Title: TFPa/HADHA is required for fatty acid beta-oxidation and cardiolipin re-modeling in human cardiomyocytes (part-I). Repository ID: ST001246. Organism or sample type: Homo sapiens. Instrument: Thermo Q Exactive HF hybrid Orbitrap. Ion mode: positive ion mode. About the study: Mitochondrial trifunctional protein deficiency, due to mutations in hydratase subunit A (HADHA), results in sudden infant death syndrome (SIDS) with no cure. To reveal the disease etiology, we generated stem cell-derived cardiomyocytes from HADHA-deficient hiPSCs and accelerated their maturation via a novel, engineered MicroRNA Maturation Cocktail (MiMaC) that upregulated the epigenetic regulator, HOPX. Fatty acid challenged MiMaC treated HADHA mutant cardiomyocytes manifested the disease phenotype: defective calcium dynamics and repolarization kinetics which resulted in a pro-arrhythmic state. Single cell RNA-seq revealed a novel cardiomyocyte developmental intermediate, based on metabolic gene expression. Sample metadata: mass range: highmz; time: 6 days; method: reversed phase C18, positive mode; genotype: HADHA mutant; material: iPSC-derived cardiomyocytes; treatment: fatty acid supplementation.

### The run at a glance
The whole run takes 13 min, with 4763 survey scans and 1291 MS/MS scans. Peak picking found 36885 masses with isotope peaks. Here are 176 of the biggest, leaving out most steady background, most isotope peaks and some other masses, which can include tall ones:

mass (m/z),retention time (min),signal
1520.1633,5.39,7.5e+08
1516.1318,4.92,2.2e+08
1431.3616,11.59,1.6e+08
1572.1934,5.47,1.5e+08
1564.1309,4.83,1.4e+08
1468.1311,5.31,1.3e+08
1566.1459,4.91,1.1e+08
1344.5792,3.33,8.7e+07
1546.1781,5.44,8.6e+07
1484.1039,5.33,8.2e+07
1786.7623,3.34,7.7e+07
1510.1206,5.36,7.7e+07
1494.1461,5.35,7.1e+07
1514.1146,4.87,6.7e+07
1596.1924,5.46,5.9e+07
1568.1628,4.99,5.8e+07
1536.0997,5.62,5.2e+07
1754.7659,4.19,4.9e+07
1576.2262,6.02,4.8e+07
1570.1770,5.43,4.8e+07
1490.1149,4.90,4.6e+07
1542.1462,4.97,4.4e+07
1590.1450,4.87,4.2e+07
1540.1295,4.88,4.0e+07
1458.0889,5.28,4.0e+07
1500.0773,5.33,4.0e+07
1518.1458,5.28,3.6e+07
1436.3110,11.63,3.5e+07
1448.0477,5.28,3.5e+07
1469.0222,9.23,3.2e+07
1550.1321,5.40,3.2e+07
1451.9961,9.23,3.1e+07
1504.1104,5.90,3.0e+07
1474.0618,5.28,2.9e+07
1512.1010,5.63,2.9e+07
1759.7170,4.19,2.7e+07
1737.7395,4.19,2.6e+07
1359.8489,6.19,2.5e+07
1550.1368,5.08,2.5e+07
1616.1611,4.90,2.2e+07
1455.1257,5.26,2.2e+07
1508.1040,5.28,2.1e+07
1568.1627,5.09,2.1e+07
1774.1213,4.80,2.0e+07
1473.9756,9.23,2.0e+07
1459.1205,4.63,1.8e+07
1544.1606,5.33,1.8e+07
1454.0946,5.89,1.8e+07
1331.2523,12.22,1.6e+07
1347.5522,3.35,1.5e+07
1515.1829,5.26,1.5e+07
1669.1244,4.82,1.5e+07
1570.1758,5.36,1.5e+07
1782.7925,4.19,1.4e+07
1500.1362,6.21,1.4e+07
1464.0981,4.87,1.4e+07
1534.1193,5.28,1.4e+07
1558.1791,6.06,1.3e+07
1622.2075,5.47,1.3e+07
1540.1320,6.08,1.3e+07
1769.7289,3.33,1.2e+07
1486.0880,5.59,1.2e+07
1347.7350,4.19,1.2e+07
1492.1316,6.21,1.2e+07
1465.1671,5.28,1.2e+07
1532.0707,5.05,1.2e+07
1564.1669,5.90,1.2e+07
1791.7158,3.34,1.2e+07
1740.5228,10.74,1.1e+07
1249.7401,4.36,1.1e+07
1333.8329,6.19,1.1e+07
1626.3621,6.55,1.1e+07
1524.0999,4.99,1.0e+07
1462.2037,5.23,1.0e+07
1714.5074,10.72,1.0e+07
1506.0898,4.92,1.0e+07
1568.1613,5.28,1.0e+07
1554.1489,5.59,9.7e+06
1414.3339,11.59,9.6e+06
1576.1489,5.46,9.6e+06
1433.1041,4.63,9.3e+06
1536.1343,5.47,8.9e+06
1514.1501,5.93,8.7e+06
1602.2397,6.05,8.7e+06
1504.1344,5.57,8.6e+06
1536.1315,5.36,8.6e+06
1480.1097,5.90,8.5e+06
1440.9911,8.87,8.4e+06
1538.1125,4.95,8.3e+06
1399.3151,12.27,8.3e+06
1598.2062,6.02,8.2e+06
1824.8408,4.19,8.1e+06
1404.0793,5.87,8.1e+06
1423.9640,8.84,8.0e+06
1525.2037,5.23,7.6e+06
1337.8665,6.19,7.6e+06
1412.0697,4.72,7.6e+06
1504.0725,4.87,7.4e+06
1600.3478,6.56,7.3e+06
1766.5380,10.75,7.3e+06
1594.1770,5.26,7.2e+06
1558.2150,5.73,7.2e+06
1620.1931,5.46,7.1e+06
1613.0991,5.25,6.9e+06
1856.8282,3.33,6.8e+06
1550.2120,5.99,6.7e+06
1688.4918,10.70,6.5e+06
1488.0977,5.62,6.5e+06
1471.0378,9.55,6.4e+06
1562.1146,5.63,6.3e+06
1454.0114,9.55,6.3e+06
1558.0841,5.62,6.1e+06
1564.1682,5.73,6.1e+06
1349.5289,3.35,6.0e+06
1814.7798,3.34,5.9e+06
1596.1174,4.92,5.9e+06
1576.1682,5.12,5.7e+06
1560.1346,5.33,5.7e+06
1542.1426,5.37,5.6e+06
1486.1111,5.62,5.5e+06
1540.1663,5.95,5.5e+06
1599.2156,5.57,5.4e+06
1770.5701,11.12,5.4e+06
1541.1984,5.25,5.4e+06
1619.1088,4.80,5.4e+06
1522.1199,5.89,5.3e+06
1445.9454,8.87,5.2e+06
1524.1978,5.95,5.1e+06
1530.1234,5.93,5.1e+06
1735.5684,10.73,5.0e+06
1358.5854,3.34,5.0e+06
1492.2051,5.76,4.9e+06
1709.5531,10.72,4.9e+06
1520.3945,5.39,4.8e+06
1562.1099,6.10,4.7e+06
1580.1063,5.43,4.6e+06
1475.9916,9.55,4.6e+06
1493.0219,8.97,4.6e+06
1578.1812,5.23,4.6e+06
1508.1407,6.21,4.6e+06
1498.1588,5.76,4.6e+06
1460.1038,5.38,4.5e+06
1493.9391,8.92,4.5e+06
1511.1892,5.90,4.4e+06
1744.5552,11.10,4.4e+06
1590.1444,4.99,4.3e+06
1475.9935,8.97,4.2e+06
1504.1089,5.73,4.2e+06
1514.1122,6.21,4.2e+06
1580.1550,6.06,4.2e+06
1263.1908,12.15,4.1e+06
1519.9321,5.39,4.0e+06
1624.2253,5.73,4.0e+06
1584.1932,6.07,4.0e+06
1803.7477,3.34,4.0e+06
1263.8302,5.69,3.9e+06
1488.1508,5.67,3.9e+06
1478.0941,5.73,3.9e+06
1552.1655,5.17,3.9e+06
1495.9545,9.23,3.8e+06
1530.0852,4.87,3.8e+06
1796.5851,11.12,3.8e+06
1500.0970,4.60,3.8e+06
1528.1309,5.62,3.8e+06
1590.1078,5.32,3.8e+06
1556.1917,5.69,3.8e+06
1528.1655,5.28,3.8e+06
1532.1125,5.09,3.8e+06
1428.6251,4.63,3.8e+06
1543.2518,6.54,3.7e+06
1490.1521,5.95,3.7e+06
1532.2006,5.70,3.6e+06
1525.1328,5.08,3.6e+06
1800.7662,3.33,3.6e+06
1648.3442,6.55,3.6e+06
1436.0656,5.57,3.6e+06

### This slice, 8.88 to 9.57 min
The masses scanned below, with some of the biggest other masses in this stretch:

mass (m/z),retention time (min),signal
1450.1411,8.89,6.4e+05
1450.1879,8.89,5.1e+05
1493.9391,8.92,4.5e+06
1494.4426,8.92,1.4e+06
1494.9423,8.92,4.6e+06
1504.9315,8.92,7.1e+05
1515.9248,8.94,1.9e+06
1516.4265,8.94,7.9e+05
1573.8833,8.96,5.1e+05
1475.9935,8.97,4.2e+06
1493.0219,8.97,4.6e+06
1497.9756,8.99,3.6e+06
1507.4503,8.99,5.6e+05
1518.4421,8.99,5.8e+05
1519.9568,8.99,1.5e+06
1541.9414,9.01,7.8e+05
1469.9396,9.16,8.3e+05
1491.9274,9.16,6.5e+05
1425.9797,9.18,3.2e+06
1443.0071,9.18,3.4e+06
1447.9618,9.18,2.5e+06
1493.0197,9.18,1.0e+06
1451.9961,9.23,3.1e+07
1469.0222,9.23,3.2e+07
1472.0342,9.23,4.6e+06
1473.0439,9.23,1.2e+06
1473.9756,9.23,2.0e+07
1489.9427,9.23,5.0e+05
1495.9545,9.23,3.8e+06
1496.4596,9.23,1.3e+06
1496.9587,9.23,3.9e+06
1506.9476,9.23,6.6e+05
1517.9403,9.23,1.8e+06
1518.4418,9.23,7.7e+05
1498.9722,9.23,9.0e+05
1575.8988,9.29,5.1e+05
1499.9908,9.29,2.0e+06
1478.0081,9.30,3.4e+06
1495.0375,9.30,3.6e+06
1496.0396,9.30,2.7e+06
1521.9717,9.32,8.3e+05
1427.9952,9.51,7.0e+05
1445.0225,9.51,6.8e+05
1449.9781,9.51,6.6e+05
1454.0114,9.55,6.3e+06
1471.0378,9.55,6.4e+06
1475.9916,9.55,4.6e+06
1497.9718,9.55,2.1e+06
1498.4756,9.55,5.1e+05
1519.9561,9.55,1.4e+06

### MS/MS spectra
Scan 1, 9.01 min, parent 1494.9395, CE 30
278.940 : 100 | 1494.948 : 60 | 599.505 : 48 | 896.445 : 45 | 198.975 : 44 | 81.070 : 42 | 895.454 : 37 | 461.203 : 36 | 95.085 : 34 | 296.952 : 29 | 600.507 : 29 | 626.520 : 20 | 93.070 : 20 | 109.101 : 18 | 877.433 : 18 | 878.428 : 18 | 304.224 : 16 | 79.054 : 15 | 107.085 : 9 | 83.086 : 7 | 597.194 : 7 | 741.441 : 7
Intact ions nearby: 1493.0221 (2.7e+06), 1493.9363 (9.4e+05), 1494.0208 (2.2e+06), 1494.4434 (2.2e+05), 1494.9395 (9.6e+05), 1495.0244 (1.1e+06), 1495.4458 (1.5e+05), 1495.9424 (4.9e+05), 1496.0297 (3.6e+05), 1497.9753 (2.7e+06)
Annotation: Low-mass fragments fit 109.101 C8H13+, 107.085 C8H11+, 95.085 C7H11+, 93.070 C7H9+, 83.086 C6H11+, 81.070 C6H9+, 79.054 C6H7+. The spectrum may be mixed.

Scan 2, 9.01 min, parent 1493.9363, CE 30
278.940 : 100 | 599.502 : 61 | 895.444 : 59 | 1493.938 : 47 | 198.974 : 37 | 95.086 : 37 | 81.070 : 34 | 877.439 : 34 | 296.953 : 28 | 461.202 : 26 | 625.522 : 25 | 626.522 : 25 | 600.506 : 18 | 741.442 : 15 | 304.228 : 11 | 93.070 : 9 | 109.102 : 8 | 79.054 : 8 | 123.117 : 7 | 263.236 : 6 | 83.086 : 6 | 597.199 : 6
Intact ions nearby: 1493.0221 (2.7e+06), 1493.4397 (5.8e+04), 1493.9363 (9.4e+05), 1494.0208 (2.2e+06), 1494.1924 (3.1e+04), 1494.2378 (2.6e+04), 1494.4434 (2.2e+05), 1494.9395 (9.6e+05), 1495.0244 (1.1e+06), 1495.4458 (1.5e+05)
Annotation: Low-mass fragments fit 123.117 C9H15+, 109.102 C8H13+, 95.086 C7H11+, 93.070 C7H9+, 83.086 C6H11+, 81.070 C6H9+, 79.054 C6H7+. The spectrum may be mixed.

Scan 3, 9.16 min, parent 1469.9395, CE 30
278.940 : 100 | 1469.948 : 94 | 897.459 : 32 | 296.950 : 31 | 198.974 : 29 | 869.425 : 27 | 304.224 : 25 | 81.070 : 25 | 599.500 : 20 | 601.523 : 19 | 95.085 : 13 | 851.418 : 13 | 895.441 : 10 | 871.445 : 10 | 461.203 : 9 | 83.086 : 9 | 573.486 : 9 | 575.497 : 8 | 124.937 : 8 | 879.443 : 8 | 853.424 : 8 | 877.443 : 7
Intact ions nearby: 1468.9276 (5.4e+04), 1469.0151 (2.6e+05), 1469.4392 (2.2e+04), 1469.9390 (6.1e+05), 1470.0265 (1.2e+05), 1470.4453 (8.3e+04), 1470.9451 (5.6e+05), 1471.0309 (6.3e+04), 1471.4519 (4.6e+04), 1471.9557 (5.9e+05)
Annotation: Low-mass fragments fit 95.085 C7H11+, 83.086 C6H11+, 81.070 C6H9+.

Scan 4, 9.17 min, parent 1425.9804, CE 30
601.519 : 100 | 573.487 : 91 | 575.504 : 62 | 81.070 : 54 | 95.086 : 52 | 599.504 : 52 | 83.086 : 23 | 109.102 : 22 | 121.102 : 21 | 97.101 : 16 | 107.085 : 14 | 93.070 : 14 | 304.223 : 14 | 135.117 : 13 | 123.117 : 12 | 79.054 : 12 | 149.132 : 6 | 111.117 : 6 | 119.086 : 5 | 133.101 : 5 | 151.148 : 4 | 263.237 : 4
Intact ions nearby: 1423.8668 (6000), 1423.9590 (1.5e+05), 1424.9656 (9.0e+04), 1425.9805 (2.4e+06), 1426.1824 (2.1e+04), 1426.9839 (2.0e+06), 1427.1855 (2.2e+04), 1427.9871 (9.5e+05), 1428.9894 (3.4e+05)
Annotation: Ion formula C79H143O17P2+; adduct and structure open. Much of the strong signal is not assigned to this ion.

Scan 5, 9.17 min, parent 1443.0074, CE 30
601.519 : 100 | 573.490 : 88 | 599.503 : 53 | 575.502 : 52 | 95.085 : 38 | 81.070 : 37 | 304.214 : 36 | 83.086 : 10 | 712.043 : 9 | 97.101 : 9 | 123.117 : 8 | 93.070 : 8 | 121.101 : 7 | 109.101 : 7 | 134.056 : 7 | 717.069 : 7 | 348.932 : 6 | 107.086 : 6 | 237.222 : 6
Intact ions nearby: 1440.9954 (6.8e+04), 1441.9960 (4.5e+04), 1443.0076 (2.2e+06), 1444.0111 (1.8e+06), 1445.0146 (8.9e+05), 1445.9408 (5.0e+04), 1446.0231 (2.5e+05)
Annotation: Comes out with scan 4, and the two masses fit one molecule, C79H142O17P2, as [M+H]+ there and [M+NH4]+ here. So this ion is probably C79H146NO17P2+.

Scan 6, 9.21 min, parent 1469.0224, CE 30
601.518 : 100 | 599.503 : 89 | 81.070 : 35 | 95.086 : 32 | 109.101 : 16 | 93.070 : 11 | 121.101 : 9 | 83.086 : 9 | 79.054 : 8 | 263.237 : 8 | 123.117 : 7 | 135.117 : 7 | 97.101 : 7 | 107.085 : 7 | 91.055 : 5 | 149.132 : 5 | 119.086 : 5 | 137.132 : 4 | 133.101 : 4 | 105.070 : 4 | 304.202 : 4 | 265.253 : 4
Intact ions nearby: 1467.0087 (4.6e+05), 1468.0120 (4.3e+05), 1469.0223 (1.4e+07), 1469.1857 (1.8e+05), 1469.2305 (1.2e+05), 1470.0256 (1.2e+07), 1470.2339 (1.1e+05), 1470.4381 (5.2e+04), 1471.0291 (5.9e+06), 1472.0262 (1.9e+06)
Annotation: Ion formula C81H148NO17P2+; adduct and structure open. Much of the strong signal is not assigned to this ion.

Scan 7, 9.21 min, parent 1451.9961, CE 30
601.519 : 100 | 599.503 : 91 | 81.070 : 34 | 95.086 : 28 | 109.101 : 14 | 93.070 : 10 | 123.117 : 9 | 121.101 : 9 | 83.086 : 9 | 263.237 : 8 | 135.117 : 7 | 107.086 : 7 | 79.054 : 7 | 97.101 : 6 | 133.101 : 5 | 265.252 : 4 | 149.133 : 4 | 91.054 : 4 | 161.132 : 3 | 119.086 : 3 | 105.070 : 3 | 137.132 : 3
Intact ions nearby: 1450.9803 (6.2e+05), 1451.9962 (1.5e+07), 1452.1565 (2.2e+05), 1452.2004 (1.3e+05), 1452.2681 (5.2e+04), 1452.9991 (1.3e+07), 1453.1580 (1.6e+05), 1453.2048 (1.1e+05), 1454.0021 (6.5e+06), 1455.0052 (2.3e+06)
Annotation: Comes out with scan 6, and the two masses fit one molecule, C81H144O17P2, as [M+NH4]+ there and [M+H]+ here. That would make the ion C81H145O17P2+.

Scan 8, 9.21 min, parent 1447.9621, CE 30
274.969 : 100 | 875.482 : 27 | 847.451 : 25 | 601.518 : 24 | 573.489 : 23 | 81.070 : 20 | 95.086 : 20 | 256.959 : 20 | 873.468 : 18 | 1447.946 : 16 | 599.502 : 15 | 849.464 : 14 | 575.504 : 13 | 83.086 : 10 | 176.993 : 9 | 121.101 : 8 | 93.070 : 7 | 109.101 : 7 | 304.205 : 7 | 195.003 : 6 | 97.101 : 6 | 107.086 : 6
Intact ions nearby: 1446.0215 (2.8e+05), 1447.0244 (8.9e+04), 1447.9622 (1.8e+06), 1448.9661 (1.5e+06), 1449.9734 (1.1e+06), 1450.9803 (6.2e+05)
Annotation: Comes out with scan 4, and together they fit one molecule, C79H142O17P2, as [M+H]+ there and [M+Na]+ here. So this ion is probably C79H142NaO17P2+.
Fragment ions: 81.070 C6H9+; 83.086 C6H11+; 93.070 C7H9+; 95.086 C7H11+; 97.101 C7H13+; 107.086 C8H11+; 109.101 C8H13+; 121.101 C9H13+; 176.993 C3H7NaO5P+; 195.003 C3H9NaO6P+; 256.959 C3H8NaO8P2+; 274.969 C3H10NaO9P2+; 1447.946 C79H142NaO17P2+ (precursor)

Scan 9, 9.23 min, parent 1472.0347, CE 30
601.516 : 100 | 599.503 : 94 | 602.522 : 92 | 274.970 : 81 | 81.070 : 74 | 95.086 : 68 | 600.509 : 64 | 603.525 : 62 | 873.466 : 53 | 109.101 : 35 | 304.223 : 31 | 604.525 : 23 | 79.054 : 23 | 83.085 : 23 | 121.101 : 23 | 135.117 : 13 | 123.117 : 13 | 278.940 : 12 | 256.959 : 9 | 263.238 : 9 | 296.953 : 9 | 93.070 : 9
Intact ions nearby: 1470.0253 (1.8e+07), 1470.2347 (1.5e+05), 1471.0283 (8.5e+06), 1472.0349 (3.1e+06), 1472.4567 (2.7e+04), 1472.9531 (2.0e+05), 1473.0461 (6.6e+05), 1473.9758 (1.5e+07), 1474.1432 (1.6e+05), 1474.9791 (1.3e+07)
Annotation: Low-mass fragments fit 135.117 C10H15+, 123.117 C9H15+, 121.101 C9H13+, 109.101 C8H13+, 95.086 C7H11+, 93.070 C7H9+, 83.085 C6H11+, 81.070 C6H9+, 79.054 C6H7+.

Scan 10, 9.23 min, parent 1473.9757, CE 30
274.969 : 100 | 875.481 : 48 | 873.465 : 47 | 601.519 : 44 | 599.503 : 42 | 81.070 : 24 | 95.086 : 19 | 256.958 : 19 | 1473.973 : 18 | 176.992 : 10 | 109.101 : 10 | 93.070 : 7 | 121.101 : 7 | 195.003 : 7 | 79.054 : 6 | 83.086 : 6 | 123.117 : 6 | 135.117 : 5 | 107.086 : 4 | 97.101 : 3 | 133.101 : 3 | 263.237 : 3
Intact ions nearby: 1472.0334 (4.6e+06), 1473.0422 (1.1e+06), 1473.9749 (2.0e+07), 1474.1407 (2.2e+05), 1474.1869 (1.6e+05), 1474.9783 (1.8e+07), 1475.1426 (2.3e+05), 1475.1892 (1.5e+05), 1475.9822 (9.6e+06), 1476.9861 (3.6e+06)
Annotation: Elutes with scan 6, and the two masses fit one molecule, C81H144O17P2, as [M+NH4]+ there and [M+Na]+ here. Probably CL 72:7, C81H144O17P2, as [M+Na]+.

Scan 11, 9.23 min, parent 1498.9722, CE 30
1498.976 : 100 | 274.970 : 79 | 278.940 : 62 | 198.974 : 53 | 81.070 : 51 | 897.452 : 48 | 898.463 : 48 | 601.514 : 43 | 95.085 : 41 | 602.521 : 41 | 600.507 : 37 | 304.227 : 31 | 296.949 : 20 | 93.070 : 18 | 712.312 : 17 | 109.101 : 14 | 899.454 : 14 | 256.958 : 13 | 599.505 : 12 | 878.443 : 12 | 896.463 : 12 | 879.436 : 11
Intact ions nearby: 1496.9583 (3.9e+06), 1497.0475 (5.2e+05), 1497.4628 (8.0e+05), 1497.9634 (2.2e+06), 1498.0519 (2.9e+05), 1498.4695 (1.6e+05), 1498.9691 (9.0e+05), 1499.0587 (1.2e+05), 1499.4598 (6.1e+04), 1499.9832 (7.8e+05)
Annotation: Ion formula probably C83H144NaO17P2+. The selected precursor is its M+1 isotope peak.

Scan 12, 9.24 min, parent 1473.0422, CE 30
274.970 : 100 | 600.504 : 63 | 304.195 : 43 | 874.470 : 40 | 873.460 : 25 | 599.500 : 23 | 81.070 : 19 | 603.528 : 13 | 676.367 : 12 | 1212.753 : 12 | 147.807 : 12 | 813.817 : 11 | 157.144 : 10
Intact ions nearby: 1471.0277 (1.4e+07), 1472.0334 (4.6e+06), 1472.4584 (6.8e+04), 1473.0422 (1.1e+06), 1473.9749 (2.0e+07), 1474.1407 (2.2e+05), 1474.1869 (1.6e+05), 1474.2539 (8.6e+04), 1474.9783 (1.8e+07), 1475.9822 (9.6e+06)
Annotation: Low-mass fragments fit 157.144 C7H17N4+, 81.070 C6H9+.

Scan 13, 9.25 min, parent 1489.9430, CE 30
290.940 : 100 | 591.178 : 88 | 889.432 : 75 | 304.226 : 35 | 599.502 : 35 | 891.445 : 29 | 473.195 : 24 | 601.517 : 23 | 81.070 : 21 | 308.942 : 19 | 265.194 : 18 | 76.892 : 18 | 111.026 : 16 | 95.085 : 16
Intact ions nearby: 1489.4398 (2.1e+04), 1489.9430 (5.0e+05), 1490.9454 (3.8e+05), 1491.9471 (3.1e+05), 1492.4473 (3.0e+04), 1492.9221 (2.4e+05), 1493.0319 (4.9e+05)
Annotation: Ion formula probably C81H144KO17P2+. Another ion of the same compound would help confirm this. Much of the strong signal is not assigned to this ion.

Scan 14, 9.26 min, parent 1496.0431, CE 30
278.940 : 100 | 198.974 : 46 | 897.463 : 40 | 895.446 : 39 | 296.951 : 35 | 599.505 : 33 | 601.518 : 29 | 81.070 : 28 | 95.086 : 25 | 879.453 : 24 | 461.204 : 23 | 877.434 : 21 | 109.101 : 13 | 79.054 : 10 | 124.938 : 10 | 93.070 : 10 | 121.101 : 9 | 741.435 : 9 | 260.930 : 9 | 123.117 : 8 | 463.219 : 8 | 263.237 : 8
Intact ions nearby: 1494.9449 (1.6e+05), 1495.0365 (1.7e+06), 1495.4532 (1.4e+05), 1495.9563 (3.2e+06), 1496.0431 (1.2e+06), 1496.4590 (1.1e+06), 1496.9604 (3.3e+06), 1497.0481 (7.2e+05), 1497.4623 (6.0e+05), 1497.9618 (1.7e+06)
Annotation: Ion formula probably C83H150NO17P2+. The selected precursor is its M+1 isotope peak. Confidence 0.74. The spectrum may be mixed.

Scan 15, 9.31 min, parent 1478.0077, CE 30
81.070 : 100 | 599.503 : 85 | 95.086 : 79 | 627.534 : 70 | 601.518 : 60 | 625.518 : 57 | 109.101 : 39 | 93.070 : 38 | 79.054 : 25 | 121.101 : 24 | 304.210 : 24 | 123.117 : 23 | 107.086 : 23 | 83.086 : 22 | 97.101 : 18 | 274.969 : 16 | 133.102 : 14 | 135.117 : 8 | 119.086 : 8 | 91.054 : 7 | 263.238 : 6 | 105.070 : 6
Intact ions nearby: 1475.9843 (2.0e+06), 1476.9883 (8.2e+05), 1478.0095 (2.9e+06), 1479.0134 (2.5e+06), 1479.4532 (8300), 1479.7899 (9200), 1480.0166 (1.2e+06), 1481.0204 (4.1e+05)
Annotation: A weak lead: CL 74:8, C83H146O17P2, [M+H]+. Confidence 0.54.
Fragment ions: 79.054 C6H7+; 81.070 C6H9+; 83.086 C6H11+; 91.054 C7H7+; 93.070 C7H9+; 95.086 C7H11+; 97.101 C7H13+; 105.070 C8H9+; 107.086 C8H11+; 109.101 C8H13+; 119.086 C9H11+; 121.101 C9H13+; 123.117 C9H15+; 133.102 C10H13+; 135.117 C10H15+; 263.238 C18H31O+

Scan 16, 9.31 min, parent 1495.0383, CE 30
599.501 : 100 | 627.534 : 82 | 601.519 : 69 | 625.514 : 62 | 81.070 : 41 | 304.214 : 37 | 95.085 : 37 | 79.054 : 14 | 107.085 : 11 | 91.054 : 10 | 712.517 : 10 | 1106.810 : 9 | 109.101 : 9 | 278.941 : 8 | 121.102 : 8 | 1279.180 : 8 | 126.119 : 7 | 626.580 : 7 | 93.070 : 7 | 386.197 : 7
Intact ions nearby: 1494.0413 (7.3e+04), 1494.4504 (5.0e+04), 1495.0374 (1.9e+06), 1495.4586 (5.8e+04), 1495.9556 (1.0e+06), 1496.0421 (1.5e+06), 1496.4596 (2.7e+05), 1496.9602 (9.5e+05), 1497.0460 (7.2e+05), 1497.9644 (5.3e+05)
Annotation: Ion formula probably C83H150NO17P2+. Much of the strong signal is not assigned to this ion.

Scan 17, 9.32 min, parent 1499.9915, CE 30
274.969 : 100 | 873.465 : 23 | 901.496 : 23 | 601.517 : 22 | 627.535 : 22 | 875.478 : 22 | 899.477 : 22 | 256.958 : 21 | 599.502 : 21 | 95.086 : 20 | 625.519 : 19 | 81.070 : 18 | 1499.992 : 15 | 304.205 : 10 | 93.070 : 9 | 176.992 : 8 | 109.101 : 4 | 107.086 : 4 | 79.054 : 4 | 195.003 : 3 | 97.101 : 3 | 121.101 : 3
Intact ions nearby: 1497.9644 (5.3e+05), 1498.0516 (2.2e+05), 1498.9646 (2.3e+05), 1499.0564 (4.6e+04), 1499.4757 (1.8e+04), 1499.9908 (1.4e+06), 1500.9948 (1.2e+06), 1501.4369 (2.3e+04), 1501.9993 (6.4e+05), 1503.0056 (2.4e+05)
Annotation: Elutes with scan 15, and together they fit one molecule, C83H146O17P2, as [M+H]+ there and [M+Na]+ here. That would make the ion C83H146NaO17P2+.

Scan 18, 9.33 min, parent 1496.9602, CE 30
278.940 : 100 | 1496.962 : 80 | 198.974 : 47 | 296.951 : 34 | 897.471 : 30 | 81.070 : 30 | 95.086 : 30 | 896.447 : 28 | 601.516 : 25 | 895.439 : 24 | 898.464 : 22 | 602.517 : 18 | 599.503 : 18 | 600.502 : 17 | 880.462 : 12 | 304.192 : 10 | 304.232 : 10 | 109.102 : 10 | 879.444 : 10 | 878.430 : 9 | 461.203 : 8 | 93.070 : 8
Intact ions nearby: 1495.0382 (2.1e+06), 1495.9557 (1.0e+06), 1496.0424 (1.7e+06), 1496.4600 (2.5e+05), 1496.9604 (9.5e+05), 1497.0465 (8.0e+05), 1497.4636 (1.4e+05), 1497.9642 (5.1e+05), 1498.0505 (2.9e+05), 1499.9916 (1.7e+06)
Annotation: Low-mass fragments fit 109.102 C8H13+, 95.086 C7H11+, 93.070 C7H9+, 81.070 C6H9+.

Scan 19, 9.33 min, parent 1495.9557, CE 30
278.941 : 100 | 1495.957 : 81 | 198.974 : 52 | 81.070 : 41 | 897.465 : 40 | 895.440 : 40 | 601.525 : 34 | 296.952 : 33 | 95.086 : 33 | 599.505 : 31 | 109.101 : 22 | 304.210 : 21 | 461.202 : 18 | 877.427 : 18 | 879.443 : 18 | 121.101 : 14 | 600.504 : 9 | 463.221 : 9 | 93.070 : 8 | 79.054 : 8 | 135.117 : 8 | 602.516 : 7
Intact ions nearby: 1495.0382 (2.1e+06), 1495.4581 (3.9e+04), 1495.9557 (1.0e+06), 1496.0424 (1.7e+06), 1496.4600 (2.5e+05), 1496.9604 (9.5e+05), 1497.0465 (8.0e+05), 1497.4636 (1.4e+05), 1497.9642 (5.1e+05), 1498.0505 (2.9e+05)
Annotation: Comes out with scan 10, and the two masses fit one molecule, C81H144O17P2, as [M+Na]+ there and [M+2Na-H]+ here. From this scan alone: Low-mass fragments fit 135.117 C10H15+, 121.101 C9H13+, 109.101 C8H13+, 95.086 C7H11+, 93.070 C7H9+, 81.070 C6H9+, 79.054 C6H7+. The spectrum may be mixed.

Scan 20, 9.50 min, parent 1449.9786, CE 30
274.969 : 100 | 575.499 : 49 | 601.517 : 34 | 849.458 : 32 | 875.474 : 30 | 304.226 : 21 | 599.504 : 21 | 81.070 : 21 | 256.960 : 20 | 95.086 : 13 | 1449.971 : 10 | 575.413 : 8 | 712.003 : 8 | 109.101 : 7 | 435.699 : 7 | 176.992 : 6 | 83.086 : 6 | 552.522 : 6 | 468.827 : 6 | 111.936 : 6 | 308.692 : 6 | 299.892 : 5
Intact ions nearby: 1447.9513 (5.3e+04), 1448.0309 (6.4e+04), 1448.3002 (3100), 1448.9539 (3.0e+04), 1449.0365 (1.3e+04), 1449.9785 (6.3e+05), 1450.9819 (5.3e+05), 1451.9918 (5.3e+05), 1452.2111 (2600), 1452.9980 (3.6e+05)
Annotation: Ion formula probably C79H144NaO17P2+.

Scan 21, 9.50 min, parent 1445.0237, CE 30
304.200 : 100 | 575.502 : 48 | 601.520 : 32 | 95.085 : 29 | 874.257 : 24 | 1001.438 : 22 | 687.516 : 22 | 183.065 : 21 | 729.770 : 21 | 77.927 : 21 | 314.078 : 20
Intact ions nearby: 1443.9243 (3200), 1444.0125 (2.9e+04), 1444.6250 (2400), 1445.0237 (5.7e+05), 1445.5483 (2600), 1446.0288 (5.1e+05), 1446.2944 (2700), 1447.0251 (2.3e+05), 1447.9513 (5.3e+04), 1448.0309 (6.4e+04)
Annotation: Appears at about the same time as scan 20, and the two masses fit one molecule, C79H144O17P2, as [M+Na]+ there and [M+NH4]+ here. The ion is then C79H148NO17P2+.

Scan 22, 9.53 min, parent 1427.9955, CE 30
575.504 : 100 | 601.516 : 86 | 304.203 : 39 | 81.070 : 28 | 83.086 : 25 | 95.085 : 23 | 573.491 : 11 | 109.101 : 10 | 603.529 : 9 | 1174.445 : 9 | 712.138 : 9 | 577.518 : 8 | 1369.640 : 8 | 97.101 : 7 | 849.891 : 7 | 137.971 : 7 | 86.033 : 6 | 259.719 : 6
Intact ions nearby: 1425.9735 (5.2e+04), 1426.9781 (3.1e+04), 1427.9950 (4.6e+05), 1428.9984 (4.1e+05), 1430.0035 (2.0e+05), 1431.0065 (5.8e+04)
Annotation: Elutes with scan 20, and together they fit one molecule, C79H144O17P2, as [M+Na]+ there and [M+H]+ here. So this ion is probably C79H145O17P2+.

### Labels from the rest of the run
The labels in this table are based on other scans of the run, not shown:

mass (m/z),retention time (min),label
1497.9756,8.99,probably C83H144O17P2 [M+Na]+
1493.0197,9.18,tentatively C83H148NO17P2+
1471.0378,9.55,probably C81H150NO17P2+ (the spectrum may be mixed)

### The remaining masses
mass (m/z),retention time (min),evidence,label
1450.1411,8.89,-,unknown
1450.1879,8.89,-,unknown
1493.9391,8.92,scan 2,unknown
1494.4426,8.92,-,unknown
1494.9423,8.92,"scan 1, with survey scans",probably an isotope peak of 1493.9391
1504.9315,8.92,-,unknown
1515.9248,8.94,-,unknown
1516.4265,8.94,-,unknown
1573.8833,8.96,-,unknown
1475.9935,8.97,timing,probably [M+H]+ of the molecule that gives 1497.9756 (C83H144O17P2)
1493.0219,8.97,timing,probably [M+NH4]+ of the molecule that gives 1497.9756 (C83H144O17P2)
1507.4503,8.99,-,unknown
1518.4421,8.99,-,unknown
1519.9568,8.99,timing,probably [M+2Na-H]+ of the molecule that gives 1497.9756 (C83H144O17P2)
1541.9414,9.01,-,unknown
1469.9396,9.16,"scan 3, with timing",probably [M+2Na-H]+ of the molecule that gives 1443.0071 (C79H142O17P2)
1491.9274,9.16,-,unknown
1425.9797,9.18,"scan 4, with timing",probably [M+H]+ of the molecule that gives 1443.0071 (C79H142O17P2)
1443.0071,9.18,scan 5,"probably C79H146NO17P2+ (the spectrum may be mixed), which with 1425.9797, 1447.9618 and 1469.9396 fits [M+NH4]+ of C79H142O17P2"
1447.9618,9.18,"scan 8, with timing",probably [M+Na]+ of the molecule that gives 1443.0071 (C79H142O17P2)
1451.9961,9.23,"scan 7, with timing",probably [M+H]+ of the molecule that gives 1473.9756 (likely CL 72:7)
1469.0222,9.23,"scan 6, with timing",probably [M+NH4]+ of the molecule that gives 1473.9756 (likely CL 72:7)
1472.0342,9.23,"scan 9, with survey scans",probably an isotope peak of 1469.0222
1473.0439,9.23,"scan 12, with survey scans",probably an isotope peak of 1469.0222
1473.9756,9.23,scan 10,"likely CL 72:7, C81H144O17P2 [M+Na]+"
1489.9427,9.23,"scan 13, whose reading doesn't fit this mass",unknown
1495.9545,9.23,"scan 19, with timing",probably [M+2Na-H]+ of the molecule that gives 1473.9756 (likely CL 72:7)
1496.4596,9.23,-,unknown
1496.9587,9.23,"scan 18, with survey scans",probably an isotope peak of 1495.9545
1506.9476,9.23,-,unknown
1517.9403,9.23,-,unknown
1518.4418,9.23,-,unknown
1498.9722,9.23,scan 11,perhaps an isotope peak of C83H144NaO17P2+
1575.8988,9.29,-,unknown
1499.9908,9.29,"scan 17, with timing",probably [M+Na]+ of the molecule that gives 1478.0081 (tentatively CL 74:8)
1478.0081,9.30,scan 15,"tentatively CL 74:8, C83H146O17P2 [M+H]+"
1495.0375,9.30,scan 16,tentatively C83H150NO17P2+ (the spectrum may be mixed)
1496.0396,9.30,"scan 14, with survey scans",probably an isotope peak of 1495.0375
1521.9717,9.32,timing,probably [M+2Na-H]+ of the molecule that gives 1478.0081 (tentatively CL 74:8)
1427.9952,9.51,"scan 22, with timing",probably [M+H]+ of the molecule that gives 1449.9781 (tentatively C79H144O17P2)
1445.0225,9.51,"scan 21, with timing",probably [M+NH4]+ of the molecule that gives 1449.9781 (tentatively C79H144O17P2)
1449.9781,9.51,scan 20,"tentatively C79H144NaO17P2+, which with 1427.9952 and 1445.0225 fits [M+Na]+ of C79H144O17P2"
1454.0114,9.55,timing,probably [M+H]+ of the molecule that gives 1471.0378 (C81H146O17P2)
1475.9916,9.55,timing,probably [M+Na]+ of the molecule that gives 1471.0378 (C81H146O17P2)
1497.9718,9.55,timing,probably [M+2Na-H]+ of the molecule that gives 1471.0378 (C81H146O17P2)
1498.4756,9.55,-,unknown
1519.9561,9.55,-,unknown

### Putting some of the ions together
- At 8.99 min, 4 masses probably come from one molecule, C83H144O17P2: 1497.9756 [M+Na]+, 1475.9935 [M+H]+, 1493.0219 [M+NH4]+ and 1519.9568 [M+2Na-H]+.
- At 9.18 min, 4 masses probably come from one molecule, C79H142O17P2: 1443.0071 [M+NH4]+, 1425.9797 [M+H]+, 1447.9618 [M+Na]+ and 1469.9396 [M+2Na-H]+.
- At 9.23 min, 4 masses probably come from one molecule, likely CL 72:7 (C81H144O17P2): 1473.9756 [M+Na]+, 1451.9961 [M+H]+, 1469.0222 [M+NH4]+ and 1495.9545 [M+2Na-H]+.
- At 9.30 min, 3 masses probably come from one molecule, tentatively CL 74:8 (C83H146O17P2): 1478.0081 [M+H]+, 1499.9908 [M+Na]+ and 1521.9717 [M+2Na-H]+.
- At 9.51 min, 3 masses probably come from one molecule, C79H144O17P2: 1449.9781 [M+Na]+, 1427.9952 [M+H]+ and 1445.0225 [M+NH4]+.
- At 9.55 min, 4 masses probably come from one molecule, C81H146O17P2: 1471.0378 [M+NH4]+, 1454.0114 [M+H]+, 1475.9916 [M+Na]+ and 1497.9718 [M+2Na-H]+.